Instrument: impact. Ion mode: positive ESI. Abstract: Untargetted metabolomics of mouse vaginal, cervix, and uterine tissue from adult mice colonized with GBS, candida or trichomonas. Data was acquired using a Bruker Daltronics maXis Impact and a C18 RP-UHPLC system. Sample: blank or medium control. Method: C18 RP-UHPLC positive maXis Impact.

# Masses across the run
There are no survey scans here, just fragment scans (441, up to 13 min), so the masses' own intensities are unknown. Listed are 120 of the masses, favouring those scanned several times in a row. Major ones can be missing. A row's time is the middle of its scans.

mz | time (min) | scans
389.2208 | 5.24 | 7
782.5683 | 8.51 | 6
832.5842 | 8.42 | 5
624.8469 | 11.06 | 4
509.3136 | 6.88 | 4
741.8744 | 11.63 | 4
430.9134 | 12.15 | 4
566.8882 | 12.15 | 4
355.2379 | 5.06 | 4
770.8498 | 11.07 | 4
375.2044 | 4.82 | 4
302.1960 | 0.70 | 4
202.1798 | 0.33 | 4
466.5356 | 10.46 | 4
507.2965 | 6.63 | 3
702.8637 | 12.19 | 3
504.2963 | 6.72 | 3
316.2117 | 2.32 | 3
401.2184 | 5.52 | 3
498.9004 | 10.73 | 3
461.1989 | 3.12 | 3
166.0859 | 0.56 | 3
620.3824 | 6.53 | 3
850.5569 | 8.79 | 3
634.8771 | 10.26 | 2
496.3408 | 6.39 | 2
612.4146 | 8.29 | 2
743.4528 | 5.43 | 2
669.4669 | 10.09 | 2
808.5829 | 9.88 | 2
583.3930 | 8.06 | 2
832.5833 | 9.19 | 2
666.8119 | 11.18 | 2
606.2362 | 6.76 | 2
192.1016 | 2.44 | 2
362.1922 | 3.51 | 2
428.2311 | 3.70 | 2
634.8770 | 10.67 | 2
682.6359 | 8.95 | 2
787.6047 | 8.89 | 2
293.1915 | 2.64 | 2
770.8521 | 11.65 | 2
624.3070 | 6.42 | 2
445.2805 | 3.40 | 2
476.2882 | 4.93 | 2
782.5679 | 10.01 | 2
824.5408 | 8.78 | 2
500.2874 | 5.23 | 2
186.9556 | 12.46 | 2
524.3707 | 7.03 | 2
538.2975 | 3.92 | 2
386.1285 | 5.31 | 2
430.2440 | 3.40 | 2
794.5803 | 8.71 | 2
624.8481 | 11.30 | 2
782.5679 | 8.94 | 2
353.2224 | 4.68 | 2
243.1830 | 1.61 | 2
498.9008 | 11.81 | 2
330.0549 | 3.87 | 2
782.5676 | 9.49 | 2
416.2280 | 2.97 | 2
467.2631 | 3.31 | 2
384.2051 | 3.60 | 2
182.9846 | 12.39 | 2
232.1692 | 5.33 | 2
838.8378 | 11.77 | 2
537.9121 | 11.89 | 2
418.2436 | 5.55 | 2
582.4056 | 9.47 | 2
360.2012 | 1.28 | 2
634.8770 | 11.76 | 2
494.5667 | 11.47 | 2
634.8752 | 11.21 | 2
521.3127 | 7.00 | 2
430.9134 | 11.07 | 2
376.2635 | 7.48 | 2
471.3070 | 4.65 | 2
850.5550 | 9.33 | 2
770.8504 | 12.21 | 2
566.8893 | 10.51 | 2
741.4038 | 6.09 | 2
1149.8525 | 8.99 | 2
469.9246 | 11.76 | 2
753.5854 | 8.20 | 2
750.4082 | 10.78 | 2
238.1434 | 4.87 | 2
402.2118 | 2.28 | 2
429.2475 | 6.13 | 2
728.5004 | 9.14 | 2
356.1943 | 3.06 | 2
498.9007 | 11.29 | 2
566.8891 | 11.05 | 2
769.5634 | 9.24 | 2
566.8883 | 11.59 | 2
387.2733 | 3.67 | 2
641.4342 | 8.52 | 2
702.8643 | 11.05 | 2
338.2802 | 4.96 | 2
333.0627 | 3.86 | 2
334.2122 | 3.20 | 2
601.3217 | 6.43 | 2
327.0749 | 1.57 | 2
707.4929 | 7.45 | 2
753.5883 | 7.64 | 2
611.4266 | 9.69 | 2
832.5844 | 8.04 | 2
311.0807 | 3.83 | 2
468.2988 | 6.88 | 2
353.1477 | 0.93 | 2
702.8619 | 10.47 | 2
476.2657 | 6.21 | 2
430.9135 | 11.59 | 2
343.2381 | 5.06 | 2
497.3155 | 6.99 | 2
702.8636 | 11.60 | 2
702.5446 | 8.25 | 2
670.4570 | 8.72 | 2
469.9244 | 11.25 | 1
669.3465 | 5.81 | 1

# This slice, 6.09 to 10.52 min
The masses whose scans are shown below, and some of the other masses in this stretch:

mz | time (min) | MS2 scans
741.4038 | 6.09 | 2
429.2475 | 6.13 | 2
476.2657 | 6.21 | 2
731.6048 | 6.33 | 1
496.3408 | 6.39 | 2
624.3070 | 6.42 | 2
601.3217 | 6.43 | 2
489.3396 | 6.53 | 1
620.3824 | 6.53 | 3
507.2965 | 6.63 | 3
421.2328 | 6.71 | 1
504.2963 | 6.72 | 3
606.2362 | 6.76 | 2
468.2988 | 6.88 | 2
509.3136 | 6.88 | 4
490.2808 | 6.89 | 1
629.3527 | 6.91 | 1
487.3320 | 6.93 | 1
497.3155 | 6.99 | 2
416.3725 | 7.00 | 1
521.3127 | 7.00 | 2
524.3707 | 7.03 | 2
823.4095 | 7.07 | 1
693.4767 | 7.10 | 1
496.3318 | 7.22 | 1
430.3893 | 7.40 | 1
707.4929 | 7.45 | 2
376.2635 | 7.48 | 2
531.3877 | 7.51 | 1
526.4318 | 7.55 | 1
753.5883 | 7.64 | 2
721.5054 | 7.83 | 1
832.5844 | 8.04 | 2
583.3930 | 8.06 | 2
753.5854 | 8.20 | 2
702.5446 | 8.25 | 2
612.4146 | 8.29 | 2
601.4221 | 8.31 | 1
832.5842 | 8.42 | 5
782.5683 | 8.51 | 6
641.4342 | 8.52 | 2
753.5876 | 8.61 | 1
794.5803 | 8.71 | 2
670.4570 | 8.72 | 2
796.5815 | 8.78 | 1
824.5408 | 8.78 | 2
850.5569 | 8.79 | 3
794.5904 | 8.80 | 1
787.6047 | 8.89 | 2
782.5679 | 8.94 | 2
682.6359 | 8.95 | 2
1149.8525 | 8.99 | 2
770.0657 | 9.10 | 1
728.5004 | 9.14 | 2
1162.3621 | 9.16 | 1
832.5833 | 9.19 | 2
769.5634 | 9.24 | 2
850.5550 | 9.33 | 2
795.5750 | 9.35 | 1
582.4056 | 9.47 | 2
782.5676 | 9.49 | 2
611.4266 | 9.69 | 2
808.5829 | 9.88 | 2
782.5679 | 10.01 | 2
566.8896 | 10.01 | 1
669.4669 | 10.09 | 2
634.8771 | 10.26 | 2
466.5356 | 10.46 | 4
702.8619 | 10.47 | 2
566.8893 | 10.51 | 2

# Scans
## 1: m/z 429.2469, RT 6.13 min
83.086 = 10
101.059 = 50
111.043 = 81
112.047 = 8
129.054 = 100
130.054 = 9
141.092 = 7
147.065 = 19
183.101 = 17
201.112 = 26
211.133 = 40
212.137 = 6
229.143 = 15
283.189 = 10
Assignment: Likely formula C22H36O8 ([M+H]+, ion C22H37O8+). (p = 0.86).
Candidates for C22H36O8 [M+H]+, with the chance of each:
O=C1CCCCC(=O)OCCCCOC(=O)CCCCC(=O)OCCCCCCO1 (in silico) 0.07
O=C1CCCCCCC(=O)OCCCCOC(=O)CCCCC(=O)OCCCCO1 (in silico) 0.05
other 0.88

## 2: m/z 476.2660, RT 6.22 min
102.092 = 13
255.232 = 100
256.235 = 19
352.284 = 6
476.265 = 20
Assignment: By mass alone: 102.092 C5H12NO+. Tentative formulas, best first: C26H38NO7+ 0.20. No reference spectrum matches.

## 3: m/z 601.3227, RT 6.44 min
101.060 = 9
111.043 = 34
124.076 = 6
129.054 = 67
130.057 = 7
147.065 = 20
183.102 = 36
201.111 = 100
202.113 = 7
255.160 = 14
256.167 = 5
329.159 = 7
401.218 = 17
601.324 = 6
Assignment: Fragment formulas: 201.111 C10H17O4+, 129.054 C6H9O3+. Likely (AA-BD)3 cyclic, O=C1CCCCC(=O)OCCCCOC(=O)CCCCC(=O)OCCCCOC(=O)CCCCC(=O)OCCCCO1 (C30H48O12, [M+H]+). (p = 0.79). Likely class: Carboxylic acids and derivatives.
Candidates for C30H48O12 [M+H]+, with the chance of each:
(AA-BD)3 cyclic, O=C1CCCCC(=O)OCCCCOC(=O)CCCCC(=O)OCCCCOC(=O)CCCCC(=O)OCCCCO1 0.79
other 0.21

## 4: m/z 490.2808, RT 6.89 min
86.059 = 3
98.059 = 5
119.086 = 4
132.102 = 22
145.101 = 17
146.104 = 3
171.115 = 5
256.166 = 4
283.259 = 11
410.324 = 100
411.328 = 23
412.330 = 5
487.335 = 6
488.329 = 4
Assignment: Losses from the precursor: SO3 to 410.324. Likely formula C22H45NO7S ([M+Na]+, ion C22H45NNaO7S+). (p = 0.81).
Candidates for C22H45NO7S [M+Na]+, with the chance of each:
CCCCCCCCCCCCCCCC(=O)OCCN(CCO)CCOS(=O)(=O)O (in silico) 0.20
other 0.80

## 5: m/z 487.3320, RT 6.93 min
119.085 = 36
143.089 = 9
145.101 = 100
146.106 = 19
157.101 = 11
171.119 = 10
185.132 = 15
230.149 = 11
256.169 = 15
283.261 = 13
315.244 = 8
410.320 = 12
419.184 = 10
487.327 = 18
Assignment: By mass alone: 157.101 C12H13+, 145.101 C11H13+, 119.085 C9H11+. Formula: undetermined. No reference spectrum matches.

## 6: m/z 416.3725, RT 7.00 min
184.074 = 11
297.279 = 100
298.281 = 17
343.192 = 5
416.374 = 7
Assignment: Likely formula C24H50NO4 ([M]+, ion C24H50NO4+). (p = 0.81).
Candidates for C24H50NO4 [M]+, with the chance of each:
CCCCCCCCCCCCCCCCC(=O)OCC[N+](C)(CCO)CCO (in silico) 0.13
other 0.87

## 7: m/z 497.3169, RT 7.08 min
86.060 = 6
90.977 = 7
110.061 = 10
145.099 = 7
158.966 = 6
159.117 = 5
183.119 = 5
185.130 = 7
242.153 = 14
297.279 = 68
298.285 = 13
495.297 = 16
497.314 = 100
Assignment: By mass alone: 159.117 C12H15+, 110.061 C6H8NO+, 86.060 C4H8NO+. Formula: undetermined. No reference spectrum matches.

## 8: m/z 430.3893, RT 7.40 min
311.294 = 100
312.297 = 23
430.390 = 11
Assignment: Tentatively bis(2-hydroxyethyl)-methyl-(2-octadecanoyloxyethyl)azanium, CCCCCCCCCCCCCCCCCC(=O)OCC[N+](C)(CCO)CCO or a related isomer (C25H52NO4, [M]+). (p = 0.62)

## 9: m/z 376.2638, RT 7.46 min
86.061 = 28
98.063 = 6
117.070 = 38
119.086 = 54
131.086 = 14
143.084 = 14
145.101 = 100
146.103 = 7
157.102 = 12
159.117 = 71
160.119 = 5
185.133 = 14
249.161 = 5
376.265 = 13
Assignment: Likely formula C26H33NO ([M+H]+, ion C26H34NO+). (p = 0.88)

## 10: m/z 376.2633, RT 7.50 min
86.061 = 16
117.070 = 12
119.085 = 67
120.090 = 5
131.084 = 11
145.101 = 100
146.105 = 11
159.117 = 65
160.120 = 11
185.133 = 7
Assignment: Fragment formulas: 185.133 C14H17+, 159.117 C12H15+, 145.101 C11H13+, 119.085 C9H11+, 117.070 C9H9+, 86.061 C4H8NO+. Likely formula C26H33NO ([M+H]+, ion C26H34NO+). (p = 0.88)

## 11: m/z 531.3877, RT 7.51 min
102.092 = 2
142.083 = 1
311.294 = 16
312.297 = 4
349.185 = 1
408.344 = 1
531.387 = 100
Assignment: Likely formula C27H56O8 ([M+Na]+, ion C27H56NaO8+). (p = 0.70) Likely class: Organooxygen compounds. Another ion of the same compound would help confirm this.

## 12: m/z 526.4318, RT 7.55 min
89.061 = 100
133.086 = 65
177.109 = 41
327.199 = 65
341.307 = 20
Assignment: Appears at about the same time as scan 11, and the two masses fit one molecule, C27H56O8, as [M+Na]+ there and [M+NH4]+ here. That would make the ion C27H60NO8+.
Candidates for C27H56O8 [M+NH4]+, with the chance of each:
CCCCCCCCCCCCCOCCOCCOCCOCCOCCOCCOCCO 0.16
CCCCCCCCCCCC(C)OCCOCCOCCOCCOCCOCCOCCO (in silico) 0.05
other 0.79

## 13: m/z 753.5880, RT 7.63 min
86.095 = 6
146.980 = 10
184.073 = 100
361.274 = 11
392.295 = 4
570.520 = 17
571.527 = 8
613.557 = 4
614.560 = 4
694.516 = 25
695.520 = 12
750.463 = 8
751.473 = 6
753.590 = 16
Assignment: Losses from the precursor: C3H9N to 694.516. Tentative composition C41H83N2NaO6P+. (p = 0.81)

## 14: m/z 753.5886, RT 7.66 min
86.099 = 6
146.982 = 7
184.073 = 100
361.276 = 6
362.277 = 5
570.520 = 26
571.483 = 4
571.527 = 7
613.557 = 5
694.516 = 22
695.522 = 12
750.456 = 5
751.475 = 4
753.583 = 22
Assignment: Losses from the precursor: C3H9N to 694.516. Tentative composition C41H83N2NaO6P+. (p = 0.81) Likely class: Sphingolipids.

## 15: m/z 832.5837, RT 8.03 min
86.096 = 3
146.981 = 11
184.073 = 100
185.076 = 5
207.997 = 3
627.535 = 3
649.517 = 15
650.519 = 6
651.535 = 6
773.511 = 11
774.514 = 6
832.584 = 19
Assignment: Losses from the precursor: C3H9N to 773.511. Tentative composition C46H84NNaO8P+. (p = 0.61) Likely class: Glycerophospholipids.

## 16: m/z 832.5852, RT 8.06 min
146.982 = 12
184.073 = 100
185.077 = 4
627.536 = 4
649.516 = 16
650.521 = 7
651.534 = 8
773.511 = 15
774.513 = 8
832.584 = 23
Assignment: Losses from the precursor: C3H9N to 773.511. Fragment formulas: 773.511 C43H75NaO8P+, 146.982 C2H5NaO4P+. Tentative composition C46H84NNaO8P+. (p = 0.61) Likely class: Glycerophospholipids.

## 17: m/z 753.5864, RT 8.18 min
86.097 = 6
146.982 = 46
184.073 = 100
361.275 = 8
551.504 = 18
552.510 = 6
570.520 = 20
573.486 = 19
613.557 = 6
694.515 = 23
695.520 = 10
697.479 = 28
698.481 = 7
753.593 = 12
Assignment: Losses from the precursor: C3H9N to 694.515. Tentative composition C41H83N2NaO6P+. (p = 0.67)

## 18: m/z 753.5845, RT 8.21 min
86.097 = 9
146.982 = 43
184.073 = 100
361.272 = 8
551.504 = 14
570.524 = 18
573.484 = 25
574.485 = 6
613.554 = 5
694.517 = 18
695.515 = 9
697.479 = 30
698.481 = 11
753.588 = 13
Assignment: Tentative composition C41H83N2NaO6P+. (p = 0.67)

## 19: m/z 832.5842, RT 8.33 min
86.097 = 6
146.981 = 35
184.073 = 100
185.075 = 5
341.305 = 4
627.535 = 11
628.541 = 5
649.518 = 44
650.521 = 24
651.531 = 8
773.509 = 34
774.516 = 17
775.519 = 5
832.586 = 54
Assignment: Losses from the precursor: C3H9N to 773.509. Assigned ions: 773.509 C43H75NaO8P+, 341.305 C21H41O3+, 146.981 C2H5NaO4P+, 86.097 C5H12N+. Tentative composition C46H84NNaO8P+. (p = 0.61)

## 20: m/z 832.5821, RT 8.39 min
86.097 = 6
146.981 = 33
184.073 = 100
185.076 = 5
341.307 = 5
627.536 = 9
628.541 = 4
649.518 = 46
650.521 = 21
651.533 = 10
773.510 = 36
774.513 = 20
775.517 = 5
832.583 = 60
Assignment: Losses from the precursor: C3H9N to 773.510. Fragment formulas: 773.510 C43H75NaO8P+, 341.307 C21H41O3+, 146.981 C2H5NaO4P+, 86.097 C5H12N+. Tentative composition C46H84NNaO8P+. (p = 0.61)

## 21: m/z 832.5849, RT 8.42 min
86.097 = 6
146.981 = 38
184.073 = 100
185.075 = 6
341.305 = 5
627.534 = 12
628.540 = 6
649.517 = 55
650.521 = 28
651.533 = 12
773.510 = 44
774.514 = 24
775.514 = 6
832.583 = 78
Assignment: Losses from the precursor: C3H9N to 773.510. Tentative composition C46H84NNaO8P+. (p = 0.61) Likely class: Glycerophospholipids.

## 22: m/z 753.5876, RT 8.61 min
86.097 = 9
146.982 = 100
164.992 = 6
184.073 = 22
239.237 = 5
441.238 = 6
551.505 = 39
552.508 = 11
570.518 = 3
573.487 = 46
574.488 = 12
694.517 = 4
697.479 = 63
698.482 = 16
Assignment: Tentative composition C41H83N2NaO6P+. (p = 0.67)

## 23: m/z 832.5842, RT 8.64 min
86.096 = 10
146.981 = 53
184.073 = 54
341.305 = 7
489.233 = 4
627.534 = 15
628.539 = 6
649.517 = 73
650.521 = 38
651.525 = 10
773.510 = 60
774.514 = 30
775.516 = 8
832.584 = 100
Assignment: Losses from the precursor: C3H9N to 773.510. Assigned product ions: 773.510 C43H75NaO8P+, 146.981 C2H5NaO4P+, 86.096 C5H12N+. Tentative composition C46H84NNaO8P+. (p = 0.61)

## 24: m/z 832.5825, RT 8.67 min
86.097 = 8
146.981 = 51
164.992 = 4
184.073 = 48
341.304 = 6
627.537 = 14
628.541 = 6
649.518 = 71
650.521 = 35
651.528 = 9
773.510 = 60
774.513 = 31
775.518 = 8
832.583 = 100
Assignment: Losses from the precursor: C3H9N to 773.510. Tentative composition C46H84NNaO8P+. (p = 0.61) Likely class: Glycerophospholipids.

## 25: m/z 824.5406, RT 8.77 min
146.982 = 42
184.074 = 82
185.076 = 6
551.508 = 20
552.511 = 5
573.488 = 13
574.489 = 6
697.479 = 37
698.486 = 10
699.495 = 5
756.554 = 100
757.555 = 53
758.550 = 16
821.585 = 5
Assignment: Tentative composition C43H80NNaO10P+. Another ion of the same compound would help confirm this. (p = 0.58)

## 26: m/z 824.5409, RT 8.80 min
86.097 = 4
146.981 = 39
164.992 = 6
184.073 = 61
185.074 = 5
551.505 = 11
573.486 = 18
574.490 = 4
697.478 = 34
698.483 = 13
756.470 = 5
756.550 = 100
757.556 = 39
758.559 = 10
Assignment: Tentative composition C43H80NNaO10P+. Another ion of the same compound would help confirm this. (p = 0.58)

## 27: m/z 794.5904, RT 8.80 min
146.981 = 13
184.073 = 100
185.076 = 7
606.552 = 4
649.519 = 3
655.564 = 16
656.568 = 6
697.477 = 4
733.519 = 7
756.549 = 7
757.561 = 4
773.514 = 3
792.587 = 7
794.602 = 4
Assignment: A weak lead: PC 34:0;O2, C42H84NO10P, [M+H]+. A better scan would help confirm this. (p = 0.61)

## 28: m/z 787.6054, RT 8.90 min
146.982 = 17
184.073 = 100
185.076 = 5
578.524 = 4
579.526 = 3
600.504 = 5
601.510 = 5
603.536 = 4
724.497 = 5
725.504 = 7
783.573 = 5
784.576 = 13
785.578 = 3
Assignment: Tentative composition C44H85NO8P+. (p = 0.87) Likely class: Glycerophospholipids. What was isolated is the M+1 isotope of that ion.

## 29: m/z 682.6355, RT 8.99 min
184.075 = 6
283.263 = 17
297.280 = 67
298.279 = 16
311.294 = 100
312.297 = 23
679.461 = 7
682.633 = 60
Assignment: Assigned product ions: 311.294 C20H39O2+, 297.280 C19H37O2+. Tentative composition C42H84NO5+. (p = 0.64)

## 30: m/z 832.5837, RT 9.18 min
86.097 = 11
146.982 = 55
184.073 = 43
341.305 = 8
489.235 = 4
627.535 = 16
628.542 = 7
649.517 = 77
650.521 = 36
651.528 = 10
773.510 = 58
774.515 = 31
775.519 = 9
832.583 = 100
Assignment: Losses from the precursor: C3H9N to 773.510. Tentative composition C46H84NNaO8P+. (p = 0.61) Likely class: Glycerophospholipids.

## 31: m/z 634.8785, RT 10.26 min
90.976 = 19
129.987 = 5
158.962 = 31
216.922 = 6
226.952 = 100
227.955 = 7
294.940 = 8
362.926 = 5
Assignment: Reads as salt cluster ion. (p = 0.80)

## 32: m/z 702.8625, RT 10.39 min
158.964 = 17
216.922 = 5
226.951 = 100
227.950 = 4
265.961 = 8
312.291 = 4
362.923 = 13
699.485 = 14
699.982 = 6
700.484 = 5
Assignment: Reads as salt cluster ion. A better scan would help confirm this. (p = 0.75)

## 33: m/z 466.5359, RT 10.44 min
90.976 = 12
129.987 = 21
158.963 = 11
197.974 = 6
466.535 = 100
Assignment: Reads as inorganic or metal-containing ion. (p = 0.80)

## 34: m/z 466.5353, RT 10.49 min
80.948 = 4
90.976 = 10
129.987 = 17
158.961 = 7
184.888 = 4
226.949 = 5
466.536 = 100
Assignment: Reads as inorganic or metal-containing ion. (p = 0.80)

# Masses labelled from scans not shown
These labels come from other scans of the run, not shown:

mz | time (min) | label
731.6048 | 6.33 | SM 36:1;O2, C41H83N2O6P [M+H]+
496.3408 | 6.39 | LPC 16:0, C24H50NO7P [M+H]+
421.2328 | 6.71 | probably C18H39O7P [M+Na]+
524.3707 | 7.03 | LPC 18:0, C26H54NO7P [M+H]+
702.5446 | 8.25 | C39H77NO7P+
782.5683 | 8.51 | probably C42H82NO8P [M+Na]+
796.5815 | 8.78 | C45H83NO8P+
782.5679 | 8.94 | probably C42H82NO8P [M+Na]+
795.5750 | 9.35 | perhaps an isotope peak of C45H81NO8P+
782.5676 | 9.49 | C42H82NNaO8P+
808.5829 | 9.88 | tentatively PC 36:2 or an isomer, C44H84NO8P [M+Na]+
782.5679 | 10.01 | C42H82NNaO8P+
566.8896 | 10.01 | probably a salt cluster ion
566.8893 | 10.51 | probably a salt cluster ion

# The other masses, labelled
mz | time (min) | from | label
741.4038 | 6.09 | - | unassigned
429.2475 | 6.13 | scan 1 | probably C22H36O8 [M+H]+
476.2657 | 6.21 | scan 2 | unassigned
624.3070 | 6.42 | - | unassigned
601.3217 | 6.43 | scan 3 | likely (AA-BD)3 cyclic, C30H48O12 [M+H]+, usually a lab contaminant
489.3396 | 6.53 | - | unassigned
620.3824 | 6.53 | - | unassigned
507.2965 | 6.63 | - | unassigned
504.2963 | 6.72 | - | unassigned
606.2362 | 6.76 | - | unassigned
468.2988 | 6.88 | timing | probably [M+H]+ of the molecule that gives 490.2808 (C22H45NO7S)
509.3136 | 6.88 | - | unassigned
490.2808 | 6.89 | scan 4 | probably C22H45NO7S [M+Na]+
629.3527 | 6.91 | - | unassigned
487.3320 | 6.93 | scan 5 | unassigned
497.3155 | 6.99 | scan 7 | unassigned
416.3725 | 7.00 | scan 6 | probably C24H50NO4 [M]+
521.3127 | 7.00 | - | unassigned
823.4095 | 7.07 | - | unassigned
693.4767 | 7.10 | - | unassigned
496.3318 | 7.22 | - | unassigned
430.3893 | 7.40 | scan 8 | tentatively bis(2-hydroxyethyl)-methyl-(2-octadecanoyloxyethyl)azanium or an isomer, C25H52NO4 [M]+, usually a lab contaminant
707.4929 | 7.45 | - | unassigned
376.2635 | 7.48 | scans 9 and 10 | probably C26H33NO [M+H]+
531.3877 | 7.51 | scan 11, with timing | probably [M+Na]+ of the molecule that gives 526.4318 (C27H56O8)
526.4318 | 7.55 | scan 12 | probably C27H56O8 [M+NH4]+
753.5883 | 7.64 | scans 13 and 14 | tentatively C41H83N2NaO6P+
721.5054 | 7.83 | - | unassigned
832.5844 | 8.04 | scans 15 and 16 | tentatively C46H84NNaO8P+
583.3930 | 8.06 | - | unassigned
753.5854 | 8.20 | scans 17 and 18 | tentatively C41H83N2NaO6P+
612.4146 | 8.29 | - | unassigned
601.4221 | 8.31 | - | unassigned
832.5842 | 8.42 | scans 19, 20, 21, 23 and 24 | tentatively C46H84NNaO8P+
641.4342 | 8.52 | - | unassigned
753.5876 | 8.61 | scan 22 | tentatively C41H83N2NaO6P+
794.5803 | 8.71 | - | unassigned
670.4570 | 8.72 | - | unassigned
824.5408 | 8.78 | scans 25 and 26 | tentatively C43H80NNaO10P+
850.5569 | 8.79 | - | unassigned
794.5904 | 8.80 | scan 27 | tentatively PC 34:0;O2, C42H84NO10P [M+H]+
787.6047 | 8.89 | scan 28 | perhaps an isotope peak of C44H85NO8P+
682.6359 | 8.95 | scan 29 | tentatively C42H84NO5+
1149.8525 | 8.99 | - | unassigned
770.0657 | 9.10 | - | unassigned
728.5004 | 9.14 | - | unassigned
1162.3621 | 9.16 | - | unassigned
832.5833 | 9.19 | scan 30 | tentatively C46H84NNaO8P+
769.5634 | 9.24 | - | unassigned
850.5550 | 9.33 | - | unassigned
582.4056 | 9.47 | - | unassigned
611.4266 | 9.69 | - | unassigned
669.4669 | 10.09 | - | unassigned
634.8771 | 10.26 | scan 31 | probably a salt cluster ion
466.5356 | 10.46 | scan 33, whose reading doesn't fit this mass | unassigned
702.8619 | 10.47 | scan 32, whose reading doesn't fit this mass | unassigned

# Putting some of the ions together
- At 6.89 min, 2 masses probably come from one molecule, C22H45NO7S: 490.2808 [M+Na]+ and 468.2988 [M+H]+.
- At 7.55 min, 2 masses probably come from one molecule, C27H56O8: 526.4318 [M+NH4]+ and 531.3877 [M+Na]+.